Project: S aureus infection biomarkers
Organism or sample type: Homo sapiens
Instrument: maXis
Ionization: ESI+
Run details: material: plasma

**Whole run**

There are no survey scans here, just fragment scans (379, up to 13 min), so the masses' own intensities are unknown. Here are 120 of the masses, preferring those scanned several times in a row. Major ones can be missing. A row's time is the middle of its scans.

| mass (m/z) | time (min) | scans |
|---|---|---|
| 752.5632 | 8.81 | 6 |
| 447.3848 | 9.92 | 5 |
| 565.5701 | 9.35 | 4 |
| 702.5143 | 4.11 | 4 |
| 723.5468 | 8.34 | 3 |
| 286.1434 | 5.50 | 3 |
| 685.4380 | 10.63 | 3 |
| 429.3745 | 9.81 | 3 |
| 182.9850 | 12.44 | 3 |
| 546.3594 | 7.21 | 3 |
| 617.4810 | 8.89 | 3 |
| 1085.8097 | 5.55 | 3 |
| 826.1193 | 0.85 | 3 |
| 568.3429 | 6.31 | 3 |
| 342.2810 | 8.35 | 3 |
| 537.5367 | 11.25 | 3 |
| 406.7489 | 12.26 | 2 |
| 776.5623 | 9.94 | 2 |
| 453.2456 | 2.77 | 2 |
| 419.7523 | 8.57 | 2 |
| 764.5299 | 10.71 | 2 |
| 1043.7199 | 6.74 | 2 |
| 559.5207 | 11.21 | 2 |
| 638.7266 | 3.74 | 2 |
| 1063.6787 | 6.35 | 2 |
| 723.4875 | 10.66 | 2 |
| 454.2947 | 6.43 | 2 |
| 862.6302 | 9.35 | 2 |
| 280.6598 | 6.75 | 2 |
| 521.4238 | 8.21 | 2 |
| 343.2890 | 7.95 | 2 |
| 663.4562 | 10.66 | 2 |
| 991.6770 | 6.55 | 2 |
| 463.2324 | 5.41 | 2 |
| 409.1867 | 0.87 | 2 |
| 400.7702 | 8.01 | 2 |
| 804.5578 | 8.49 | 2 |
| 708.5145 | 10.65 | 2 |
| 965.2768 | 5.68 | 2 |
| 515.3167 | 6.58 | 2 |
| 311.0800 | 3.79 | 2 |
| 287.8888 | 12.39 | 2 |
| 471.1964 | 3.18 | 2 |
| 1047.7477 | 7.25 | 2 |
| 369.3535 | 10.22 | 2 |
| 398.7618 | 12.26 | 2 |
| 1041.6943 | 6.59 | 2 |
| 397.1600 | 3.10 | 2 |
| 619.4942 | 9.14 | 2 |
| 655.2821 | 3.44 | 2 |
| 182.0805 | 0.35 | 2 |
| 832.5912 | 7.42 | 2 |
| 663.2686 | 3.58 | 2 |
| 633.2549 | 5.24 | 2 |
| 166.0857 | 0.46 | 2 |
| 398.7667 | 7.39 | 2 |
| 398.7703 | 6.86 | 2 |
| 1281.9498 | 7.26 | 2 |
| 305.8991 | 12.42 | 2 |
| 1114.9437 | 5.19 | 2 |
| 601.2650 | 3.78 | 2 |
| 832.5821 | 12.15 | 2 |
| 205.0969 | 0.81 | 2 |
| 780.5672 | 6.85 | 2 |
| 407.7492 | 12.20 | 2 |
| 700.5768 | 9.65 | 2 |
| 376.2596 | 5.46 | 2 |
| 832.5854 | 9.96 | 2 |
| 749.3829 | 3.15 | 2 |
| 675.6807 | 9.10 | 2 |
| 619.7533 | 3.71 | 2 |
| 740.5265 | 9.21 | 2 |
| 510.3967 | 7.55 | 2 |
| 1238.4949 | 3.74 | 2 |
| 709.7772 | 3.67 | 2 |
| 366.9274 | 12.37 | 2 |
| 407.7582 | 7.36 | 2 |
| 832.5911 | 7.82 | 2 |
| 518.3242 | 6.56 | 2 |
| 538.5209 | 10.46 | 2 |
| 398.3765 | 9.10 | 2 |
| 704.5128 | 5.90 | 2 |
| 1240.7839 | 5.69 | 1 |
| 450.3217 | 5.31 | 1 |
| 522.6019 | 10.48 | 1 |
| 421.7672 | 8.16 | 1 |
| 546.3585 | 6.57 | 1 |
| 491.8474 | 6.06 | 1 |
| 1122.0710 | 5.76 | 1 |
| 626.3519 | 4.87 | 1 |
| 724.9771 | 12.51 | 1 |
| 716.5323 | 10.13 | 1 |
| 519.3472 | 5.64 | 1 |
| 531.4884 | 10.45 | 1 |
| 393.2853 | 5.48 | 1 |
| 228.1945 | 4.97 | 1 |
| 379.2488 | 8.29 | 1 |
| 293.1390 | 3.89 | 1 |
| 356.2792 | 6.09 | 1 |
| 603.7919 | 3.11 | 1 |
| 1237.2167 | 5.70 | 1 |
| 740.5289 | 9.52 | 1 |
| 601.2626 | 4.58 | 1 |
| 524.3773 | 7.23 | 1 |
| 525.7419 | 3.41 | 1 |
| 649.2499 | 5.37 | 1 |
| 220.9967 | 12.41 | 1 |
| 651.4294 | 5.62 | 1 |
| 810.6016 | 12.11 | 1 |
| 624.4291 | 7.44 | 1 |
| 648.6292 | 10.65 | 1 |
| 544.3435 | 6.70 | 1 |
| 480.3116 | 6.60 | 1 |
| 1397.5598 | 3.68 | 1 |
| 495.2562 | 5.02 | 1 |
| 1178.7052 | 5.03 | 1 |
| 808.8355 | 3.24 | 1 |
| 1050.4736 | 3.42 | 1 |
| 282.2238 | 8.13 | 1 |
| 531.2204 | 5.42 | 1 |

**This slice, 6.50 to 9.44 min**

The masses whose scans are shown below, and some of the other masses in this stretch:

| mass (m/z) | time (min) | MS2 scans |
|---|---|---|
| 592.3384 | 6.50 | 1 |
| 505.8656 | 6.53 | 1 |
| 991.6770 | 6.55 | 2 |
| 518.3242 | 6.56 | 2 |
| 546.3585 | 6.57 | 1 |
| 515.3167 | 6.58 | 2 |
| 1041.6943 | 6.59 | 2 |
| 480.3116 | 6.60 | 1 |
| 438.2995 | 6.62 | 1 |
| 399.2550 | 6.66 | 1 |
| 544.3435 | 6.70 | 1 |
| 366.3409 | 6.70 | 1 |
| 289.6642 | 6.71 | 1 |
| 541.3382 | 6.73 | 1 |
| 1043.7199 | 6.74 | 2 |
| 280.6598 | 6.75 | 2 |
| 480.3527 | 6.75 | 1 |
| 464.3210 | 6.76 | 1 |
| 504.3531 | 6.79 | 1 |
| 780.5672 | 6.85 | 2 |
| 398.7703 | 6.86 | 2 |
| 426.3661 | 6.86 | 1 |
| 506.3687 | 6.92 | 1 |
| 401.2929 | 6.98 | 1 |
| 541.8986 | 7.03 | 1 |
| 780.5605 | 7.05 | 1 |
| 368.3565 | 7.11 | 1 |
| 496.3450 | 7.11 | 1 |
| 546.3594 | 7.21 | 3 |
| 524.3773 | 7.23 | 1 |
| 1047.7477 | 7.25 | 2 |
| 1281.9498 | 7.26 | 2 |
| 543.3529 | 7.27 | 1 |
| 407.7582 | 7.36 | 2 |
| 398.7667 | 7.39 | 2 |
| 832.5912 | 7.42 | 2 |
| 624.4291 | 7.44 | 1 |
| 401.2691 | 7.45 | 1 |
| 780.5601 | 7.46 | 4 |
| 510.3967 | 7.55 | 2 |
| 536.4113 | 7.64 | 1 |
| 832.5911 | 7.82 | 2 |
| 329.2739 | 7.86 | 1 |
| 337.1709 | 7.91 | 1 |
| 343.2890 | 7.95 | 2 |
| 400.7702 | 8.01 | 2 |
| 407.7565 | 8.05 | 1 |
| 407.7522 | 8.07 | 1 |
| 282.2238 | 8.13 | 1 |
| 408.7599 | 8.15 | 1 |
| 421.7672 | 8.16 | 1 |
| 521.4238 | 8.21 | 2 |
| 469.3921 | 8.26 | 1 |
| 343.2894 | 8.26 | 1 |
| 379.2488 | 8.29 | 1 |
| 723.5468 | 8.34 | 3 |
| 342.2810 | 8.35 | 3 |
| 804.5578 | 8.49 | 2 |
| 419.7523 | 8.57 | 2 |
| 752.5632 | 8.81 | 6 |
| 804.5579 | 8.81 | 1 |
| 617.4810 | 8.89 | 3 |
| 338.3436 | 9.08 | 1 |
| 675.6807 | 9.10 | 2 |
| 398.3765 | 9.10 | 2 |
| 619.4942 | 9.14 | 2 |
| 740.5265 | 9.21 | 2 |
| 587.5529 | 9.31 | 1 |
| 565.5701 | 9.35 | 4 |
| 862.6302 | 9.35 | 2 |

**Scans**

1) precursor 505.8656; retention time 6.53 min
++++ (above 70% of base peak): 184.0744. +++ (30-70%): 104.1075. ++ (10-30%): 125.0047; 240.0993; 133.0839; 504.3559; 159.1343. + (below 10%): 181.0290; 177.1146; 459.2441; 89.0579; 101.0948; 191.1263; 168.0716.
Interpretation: Low-mass fragments fit 104.1075 C5H14NO+, 89.0579 C4H9O2+. Often a marker: 104.1075 (choline); isomers are possible. No confident formula. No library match.

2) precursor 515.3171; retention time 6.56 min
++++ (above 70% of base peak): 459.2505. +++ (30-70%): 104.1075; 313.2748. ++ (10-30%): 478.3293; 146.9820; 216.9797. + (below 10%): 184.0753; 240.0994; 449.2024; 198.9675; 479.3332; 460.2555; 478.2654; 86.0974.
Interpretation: Precursor loses C4H8 to 459.2505. Low-mass fragments fit 104.1075 C5H14NO+. Often a marker: 104.1075 (choline); isomers are possible. No confident formula. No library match.

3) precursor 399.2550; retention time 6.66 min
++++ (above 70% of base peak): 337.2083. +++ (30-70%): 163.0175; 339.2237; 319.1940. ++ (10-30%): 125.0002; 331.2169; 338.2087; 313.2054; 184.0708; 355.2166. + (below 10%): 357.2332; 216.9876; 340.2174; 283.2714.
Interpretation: Best ion formula, uncertain: C18H40O7P+. A better scan would help confirm this. Much of the strong signal is not assigned to this ion.

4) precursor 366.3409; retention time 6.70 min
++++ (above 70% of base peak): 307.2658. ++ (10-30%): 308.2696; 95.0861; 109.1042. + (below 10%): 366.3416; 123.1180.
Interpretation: Likely formula C23H44NO2 ([M]+, ion C23H44NO2+). A better scan would help confirm this. Estimated probability 0.71.
Peak assignments:
  m/z 307.2658 C20H35O2+ (C3H9N lost)
  m/z 123.1180 C9H15+
  m/z 95.0861 C7H11+

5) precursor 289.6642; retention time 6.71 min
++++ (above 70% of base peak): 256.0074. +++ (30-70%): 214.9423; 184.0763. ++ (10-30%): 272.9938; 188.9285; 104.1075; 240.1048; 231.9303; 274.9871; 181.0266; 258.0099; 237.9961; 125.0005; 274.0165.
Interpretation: No confident formula. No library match.

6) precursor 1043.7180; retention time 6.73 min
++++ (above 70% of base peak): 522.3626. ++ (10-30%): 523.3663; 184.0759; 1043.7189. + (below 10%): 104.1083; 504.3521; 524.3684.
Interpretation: Ion formula C52H105N2O14P2+; adduct and structure open. Much of the strong signal is not assigned to this ion.

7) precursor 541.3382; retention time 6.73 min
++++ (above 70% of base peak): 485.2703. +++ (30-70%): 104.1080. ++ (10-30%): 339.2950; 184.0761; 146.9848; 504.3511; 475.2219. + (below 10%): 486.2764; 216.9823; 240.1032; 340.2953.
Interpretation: Best ion formula, uncertain: C30H45N4O5+. This spectrum alone may not be enough to confirm it. Estimated probability 0.51.
Peak assignments:
  m/z 485.2703 C26H37N4O5+ (C4H8 lost)
  m/z 340.2953 C19H38N3O2+
  m/z 240.1032 C15H14NO2+
  m/z 184.0761 C12H10NO+
  m/z 104.1080 C5H14NO+

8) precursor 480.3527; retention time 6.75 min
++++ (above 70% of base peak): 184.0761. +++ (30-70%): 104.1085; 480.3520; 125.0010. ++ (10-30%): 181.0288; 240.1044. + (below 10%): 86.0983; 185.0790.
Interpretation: Low-mass fragments fit 104.1085 C5H14NO+, 86.0983 C5H12N+. Often a marker: 104.1085 (choline); isomers are possible. No confident formula. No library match.

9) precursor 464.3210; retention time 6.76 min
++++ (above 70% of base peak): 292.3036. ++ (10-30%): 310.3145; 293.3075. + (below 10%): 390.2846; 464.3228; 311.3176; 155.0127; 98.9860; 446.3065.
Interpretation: Ion formula C23H47NO6P+; adduct and structure open.

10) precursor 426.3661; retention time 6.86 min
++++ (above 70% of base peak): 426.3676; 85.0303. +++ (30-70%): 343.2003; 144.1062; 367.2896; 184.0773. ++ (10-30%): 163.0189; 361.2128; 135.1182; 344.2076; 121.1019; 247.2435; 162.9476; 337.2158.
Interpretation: Precursor loses C3H9N to 367.2896. Low-mass fragments fit 135.1182 C10H15+, 121.1019 C9H13+. No confident formula. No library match.

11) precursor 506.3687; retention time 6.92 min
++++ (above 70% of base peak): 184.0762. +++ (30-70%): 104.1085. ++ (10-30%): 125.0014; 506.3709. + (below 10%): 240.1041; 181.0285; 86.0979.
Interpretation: Low-mass fragments fit 104.1085 C5H14NO+, 86.0979 C5H12N+. Often a marker: 104.1085 (choline); isomers are possible. No confident formula. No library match.

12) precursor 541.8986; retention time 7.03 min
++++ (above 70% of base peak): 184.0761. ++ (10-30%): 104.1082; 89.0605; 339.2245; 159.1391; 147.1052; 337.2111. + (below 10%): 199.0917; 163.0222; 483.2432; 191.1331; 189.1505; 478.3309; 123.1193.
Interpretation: Low-mass fragments fit 104.1082 C5H14NO+, 89.0605 C4H9O2+. Often a marker: 104.1082 (choline); isomers are possible. No confident formula. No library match.

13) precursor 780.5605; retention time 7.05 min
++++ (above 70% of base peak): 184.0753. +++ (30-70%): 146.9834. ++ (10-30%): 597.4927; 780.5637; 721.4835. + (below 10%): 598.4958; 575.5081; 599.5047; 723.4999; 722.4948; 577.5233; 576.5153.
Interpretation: Best ion formula, uncertain: C42H80NNaO8P+. Estimated probability 0.62. Likely class: Glycerophospholipids.
Peak assignments:
  m/z 723.4999 C39H73NaO8P+ (C3H7N lost)
  m/z 721.4835 C39H71NaO8P+ (C3H9N lost)
  m/z 577.5233 C37H69O4+
  m/z 575.5081 C37H67O4+

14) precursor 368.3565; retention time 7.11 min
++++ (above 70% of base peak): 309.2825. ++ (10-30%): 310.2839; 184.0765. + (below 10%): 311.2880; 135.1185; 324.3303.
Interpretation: Likely formula C23H46NO2 ([M]+, ion C23H46NO2+). Much of the strong signal is not assigned to this ion.

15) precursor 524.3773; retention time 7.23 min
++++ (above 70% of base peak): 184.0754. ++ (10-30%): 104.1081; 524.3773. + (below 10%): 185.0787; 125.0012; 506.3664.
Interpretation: Ion formula C26H55NO7P+; adduct and structure open. Estimated probability 0.97. Likely class: Glycerophospholipids. A better scan would help confirm this.
Peak assignments:
  m/z 125.0012 C2H6O4P+
  m/z 104.1081 C5H14NO+

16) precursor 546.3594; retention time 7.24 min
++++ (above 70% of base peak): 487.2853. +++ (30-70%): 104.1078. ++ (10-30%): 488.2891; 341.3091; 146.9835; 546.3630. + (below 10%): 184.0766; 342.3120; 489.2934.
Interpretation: A weak lead: LPC 18:0, C26H54NO7P, [M+Na]+.

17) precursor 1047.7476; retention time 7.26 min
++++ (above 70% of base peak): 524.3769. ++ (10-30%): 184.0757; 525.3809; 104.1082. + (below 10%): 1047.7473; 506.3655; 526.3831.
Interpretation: Elutes with scan 16, and the two masses fit one molecule, C26H54NO7P, as [M+Na]+ there and [2M+H]+ here. That would make the ion C52H109N2O14P2+.

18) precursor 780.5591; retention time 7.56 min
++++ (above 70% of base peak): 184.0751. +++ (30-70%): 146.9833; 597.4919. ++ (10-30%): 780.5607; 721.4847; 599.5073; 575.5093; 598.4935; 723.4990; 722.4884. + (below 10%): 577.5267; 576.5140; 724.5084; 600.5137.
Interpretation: A weak lead: PC 36:5, C44H78NO8P, [M+H]+. Estimated probability 0.58.
Peak assignments:
  m/z 780.5607 C44H79NO8P+ (precursor)
  m/z 723.4990 C41H72O8P+ (C3H7N lost)
  m/z 721.4847 C41H70O8P+ (C3H9N lost)
  m/z 599.5073 C39H67O4+
  m/z 577.5267 C34H74O4P+
  m/z 146.9833 C4H4O4P+

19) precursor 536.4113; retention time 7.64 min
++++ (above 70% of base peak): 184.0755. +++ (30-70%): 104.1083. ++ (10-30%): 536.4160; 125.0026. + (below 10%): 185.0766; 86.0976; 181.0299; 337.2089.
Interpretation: Ion formula C28H59NO6P+; adduct and structure open.

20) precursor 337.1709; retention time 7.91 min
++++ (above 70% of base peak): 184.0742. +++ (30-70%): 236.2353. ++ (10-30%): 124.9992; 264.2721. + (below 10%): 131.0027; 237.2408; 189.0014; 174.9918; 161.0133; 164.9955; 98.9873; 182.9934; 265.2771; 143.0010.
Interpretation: Reads as metal adduct ion. A better scan would help confirm this. Estimated probability 0.52.

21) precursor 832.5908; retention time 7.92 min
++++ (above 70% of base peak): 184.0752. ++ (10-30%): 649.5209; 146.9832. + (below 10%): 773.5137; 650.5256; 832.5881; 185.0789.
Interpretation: Best ion formula, uncertain: C46H84NNaO8P+. Estimated probability 0.61. Likely class: Glycerophospholipids.
Peak assignments:
  m/z 832.5881 C46H84NNaO8P+ (precursor)
  m/z 773.5137 C43H75NaO8P+ (C3H9N lost)

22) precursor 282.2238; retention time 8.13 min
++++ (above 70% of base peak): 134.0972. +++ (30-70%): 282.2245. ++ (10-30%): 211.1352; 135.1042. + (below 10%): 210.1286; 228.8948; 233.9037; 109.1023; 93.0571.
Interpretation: [M+H]+ of C20H27N; best candidate, uncertain: N-phenyl-4-(2,4,4-trimethylpentan-2-yl)aniline, CC(C)(C)CC(C)(C)c1ccc(Nc2ccccc2)cc1. Estimated probability 0.56. Likely class: Benzene and substituted derivatives.
Peak assignments:
  m/z 282.2245 C20H28N+ (precursor)
  m/z 210.1286 C15H16N+ (C5H12 lost)
  m/z 134.0972 C9H12N+
  m/z 109.1023 C8H13+
Chance of each structure for C20H27N [M+H]+:
  N-phenyl-4-(2,4,4-trimethylpentan-2-yl)aniline, CC(C)(C)CC(C)(C)c1ccc(Nc2ccccc2)cc1: 0.56
  DBDPA, CC(C)(C)c1ccc(Nc2ccc(C(C)(C)C)cc2)cc1: 0.10
  4-(2-methylheptan-2-yl)-N-phenylaniline, CCCCCC(C)(C)c1ccc(Nc2ccccc2)cc1: 0.06
  other: 0.28

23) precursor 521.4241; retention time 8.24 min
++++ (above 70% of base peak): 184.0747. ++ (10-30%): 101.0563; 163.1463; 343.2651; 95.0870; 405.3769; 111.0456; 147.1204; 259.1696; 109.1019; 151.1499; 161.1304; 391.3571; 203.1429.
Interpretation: Low-mass fragments fit 151.1499 C11H19+, 111.0456 C6H7O2+, 109.1019 C8H13+, 95.0870 C7H11+. No confident formula. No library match.

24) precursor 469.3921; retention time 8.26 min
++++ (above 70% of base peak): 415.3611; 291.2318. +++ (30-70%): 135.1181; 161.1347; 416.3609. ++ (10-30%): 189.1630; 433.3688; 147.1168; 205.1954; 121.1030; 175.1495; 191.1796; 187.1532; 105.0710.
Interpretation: Best ion formula, uncertain: C28H53O5+. A better scan would help confirm this. Estimated probability 0.67.
Peak assignments:
  m/z 433.3688 C28H49O3+ (2 H2O lost)
  m/z 415.3611 C28H47O2+ (3 H2O lost)
  m/z 205.1954 C15H25+
  m/z 191.1796 C14H23+
  m/z 189.1630 C14H21+
  m/z 175.1495 C13H19+
  m/z 147.1168 C11H15+
  m/z 135.1181 C10H15+
  m/z 121.1030 C9H13+
  m/z 105.0710 C8H9+

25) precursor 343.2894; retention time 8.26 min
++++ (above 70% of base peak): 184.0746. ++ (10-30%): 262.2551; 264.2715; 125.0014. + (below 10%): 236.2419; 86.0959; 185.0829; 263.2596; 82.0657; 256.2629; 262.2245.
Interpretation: Low-mass fragments fit 86.0959 C5H12N+, 82.0657 C5H8N+. No confident formula. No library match.

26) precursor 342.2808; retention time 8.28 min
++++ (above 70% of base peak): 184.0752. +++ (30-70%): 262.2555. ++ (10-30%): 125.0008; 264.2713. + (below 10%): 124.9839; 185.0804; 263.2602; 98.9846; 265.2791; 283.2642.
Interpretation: Formula candidates: C23H36NO+ 0.70. The first would be C23H35NO as [M+H]+. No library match.

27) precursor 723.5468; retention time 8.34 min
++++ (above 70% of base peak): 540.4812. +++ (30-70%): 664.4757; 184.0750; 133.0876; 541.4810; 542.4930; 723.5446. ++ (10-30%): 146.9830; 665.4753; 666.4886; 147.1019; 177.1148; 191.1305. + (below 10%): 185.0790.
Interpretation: Probably SM 34:2;O2, C39H77N2O6P, as [M+Na]+. A better scan would help confirm this. Estimated probability 0.82.
Peak assignments:
  m/z 723.5446 C39H77N2NaO6P+ (precursor)
  m/z 666.4886 C36H70NNaO6P+ (C3H7N lost)
  m/z 147.1019 C7H15O3+

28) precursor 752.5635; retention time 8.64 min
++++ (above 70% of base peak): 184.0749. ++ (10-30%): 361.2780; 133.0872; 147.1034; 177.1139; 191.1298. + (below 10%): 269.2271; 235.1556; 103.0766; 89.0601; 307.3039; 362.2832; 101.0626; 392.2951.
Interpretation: Ion formula C43H79NO7P+; adduct and structure open. Estimated probability 0.91. Likely class: Glycerophospholipids. A better scan would help confirm this.
Peak assignments:
  m/z 269.2271 C20H29+
  m/z 103.0766 C5H11O2+

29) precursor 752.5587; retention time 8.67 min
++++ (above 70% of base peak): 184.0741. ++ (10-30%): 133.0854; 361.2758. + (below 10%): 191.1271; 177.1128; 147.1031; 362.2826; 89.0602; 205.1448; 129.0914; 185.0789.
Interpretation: Best ion formula, uncertain: C43H79NO7P+. Estimated probability 0.54.
Peak assignments:
  m/z 361.2758 C23H37O3+
  m/z 205.1448 C10H21O4+
  m/z 191.1271 C9H19O4+
  m/z 147.1031 C7H15O3+
  m/z 129.0914 C7H13O2+

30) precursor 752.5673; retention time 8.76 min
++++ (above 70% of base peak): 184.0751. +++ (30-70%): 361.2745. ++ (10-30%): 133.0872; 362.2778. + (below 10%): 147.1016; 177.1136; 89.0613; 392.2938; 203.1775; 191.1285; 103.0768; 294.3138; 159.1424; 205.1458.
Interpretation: Best ion formula, uncertain: C43H79NO7P+.
Peak assignments:
  m/z 361.2745 C23H37O3+
  m/z 294.3138 C20H40N+
  m/z 203.1775 C15H23+
  m/z 191.1285 C9H19O4+
  m/z 147.1016 C7H15O3+
  m/z 103.0768 C5H11O2+

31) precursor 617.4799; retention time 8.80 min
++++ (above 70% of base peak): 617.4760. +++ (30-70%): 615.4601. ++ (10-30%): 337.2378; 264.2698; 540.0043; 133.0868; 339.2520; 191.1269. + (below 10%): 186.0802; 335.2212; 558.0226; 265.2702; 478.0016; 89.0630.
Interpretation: Best ion formula, uncertain: C36H66NaO6+. A better scan would help confirm this.

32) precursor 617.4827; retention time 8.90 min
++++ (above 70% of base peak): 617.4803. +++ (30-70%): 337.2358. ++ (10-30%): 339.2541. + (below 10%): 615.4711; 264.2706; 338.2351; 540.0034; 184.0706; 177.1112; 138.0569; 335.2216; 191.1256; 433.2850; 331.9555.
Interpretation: Best ion formula, uncertain: C36H66NaO6+. A better scan would help confirm this. Estimated probability 0.63.
Peak assignments:
  m/z 617.4803 C36H66NaO6+ (precursor)
  m/z 191.1256 C9H19O4+

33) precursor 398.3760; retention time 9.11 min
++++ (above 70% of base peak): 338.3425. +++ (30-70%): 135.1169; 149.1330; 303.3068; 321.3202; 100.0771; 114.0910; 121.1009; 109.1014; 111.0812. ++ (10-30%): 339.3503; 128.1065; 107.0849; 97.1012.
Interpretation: Low-mass fragments fit 149.1330 C11H17+, 97.1012 C7H13+. Formula candidates: C23H48N3O2+ 0.14. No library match.

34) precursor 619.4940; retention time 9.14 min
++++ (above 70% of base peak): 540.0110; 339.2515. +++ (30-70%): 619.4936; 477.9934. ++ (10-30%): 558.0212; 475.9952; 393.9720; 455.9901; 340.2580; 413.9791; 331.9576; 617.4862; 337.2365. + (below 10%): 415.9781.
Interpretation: Best ion formula, uncertain: C36H68NaO6+. Another ion of the same compound would help confirm this. Much of the strong signal is not assigned to this ion.

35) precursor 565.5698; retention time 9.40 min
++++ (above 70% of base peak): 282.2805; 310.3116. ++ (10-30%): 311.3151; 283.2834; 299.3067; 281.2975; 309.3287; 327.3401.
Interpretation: Likely N-[2-(hexadecanoylamino)ethyl]octadecanamide, CCCCCCCCCCCCCCCCCC(=O)NCCNC(=O)CCCCCCCCCCCCCCC or a close isomer (C36H72N2O2, [M+H]+). Estimated probability 0.73.
Peak assignments:
  m/z 327.3401 C20H43N2O+
  m/z 310.3116 C20H40NO+
  m/z 309.3287 C20H41N2+
  m/z 299.3067 C18H39N2O+
  m/z 282.2805 C18H36NO+
  m/z 281.2975 C18H37N2+

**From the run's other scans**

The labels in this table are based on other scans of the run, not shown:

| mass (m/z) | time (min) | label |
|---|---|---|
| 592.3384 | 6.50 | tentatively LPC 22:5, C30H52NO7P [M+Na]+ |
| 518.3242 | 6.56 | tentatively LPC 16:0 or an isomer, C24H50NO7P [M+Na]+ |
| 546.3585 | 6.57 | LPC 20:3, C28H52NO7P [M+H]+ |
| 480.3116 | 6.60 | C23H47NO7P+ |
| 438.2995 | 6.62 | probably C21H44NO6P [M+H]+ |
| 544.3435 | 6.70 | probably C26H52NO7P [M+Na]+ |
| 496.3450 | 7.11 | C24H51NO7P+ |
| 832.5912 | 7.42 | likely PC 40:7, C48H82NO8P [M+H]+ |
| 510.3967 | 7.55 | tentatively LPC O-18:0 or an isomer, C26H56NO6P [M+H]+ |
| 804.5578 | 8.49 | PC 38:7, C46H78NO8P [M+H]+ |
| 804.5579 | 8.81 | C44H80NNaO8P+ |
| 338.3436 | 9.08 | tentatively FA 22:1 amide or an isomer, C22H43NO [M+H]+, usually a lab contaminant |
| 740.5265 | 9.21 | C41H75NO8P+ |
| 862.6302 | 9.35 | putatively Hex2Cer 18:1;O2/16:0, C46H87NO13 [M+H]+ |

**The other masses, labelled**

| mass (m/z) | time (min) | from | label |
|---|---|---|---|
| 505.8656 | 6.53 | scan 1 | unassigned |
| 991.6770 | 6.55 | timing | probably [2M+H]+ of the molecule that gives 518.3242 (tentatively LPC 16:0 or an isomer) |
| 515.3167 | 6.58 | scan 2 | unassigned |
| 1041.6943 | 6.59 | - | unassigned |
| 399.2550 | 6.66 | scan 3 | tentatively C18H40O7P+ (the spectrum may be mixed) |
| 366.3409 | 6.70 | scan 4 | probably C23H44NO2 [M]+ |
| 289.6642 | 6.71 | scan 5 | unassigned |
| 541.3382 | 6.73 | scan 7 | tentatively C30H45N4O5+ |
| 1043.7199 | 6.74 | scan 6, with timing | probably [2M+H]+ of the molecule that gives 544.3435 (C26H52NO7P) |
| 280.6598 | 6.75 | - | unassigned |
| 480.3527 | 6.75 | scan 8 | unassigned |
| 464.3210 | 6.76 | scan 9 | probably C23H47NO6P+ |
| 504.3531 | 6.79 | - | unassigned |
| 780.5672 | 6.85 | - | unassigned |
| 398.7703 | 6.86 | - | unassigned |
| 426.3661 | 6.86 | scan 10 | unassigned |
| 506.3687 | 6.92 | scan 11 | unassigned |
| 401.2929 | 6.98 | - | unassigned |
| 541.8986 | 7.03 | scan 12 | unassigned |
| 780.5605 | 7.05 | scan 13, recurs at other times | tentatively C42H80NNaO8P+ (perhaps background, or a peak's tail) |
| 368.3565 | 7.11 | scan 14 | probably C23H46NO2 [M]+ (the spectrum may be mixed) |
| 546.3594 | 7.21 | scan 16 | tentatively LPC 18:0, C26H54NO7P [M+Na]+ |
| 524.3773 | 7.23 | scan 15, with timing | probably [M+H]+ of the molecule that gives 546.3594 (tentatively LPC 18:0) |
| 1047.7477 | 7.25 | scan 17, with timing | probably [2M+H]+ of the molecule that gives 546.3594 (tentatively LPC 18:0) |
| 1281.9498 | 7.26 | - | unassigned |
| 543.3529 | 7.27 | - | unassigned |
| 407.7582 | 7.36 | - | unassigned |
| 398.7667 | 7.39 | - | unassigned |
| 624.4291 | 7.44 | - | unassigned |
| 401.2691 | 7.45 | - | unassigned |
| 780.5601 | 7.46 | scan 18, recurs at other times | tentatively PC 36:5, C44H78NO8P [M+H]+ (perhaps background, or a peak's tail) |
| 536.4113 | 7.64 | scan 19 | probably C28H59NO6P+ |
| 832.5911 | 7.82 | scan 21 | tentatively C46H84NNaO8P+ |
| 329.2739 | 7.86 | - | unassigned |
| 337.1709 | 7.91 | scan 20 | probably a metal adduct ion |
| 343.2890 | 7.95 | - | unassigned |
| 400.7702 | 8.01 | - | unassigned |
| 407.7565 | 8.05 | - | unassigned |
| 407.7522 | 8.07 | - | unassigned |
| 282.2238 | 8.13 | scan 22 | tentatively N-phenyl-4-(2,4,4-trimethylpentan-2-yl)aniline, C20H27N [M+H]+, usually a lab contaminant |
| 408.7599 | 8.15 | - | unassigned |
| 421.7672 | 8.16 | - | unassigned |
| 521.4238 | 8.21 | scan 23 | unassigned |
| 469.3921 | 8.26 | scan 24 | tentatively C28H53O5+ |
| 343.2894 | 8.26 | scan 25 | unassigned |
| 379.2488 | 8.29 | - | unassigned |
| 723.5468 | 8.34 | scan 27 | likely SM 34:2;O2, C39H77N2O6P [M+Na]+ |
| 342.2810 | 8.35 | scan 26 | unassigned |
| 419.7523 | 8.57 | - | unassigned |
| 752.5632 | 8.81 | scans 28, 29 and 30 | probably C43H79NO7P+ |
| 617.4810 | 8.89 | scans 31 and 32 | tentatively C36H66NaO6+ |
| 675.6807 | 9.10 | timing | probably [2M+H]+ of the molecule that gives 338.3436 (tentatively FA 22:1 amide or an isomer), usually a lab contaminant |
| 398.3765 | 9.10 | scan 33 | unassigned |
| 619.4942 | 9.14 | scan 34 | tentatively C36H68NaO6+ (the spectrum may be mixed) |
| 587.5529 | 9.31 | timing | probably [M+Na]+ of the molecule that gives 565.5701 (likely N-[2-(hexadecanoylamino)ethyl]octadecanamide or an isomer), usually a lab contaminant |
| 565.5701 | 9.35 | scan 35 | likely N-[2-(hexadecanoylamino)ethyl]octadecanamide or an isomer, C36H72N2O2 [M+H]+, usually a lab contaminant |

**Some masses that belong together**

- At 6.56 min, 2 masses probably come from one molecule, tentatively LPC 16:0 or an isomer (C24H50NO7P): 518.3242 [M+Na]+ and 991.6770 [2M+H]+.
- At 6.70 min, 2 masses probably come from one molecule, C26H52NO7P: 544.3435 [M+Na]+ and 1043.7199 [2M+H]+.
- At 7.21 min, 3 masses probably come from one molecule, tentatively LPC 18:0 (C26H54NO7P): 546.3594 [M+Na]+, 524.3773 [M+H]+ and 1047.7477 [2M+H]+.
- At 9.08 min, 2 masses probably come from one molecule, tentatively FA 22:1 amide or an isomer (C22H43NO), usually a lab contaminant: 338.3436 [M+H]+ and 675.6807 [2M+H]+.
- At 9.35 min, 2 masses probably come from one molecule, likely N-[2-(hexadecanoylamino)ethyl]octadecanamide or an isomer (C36H72N2O2), usually a lab contaminant: 565.5701 [M+H]+ and 587.5529 [M+Na]+.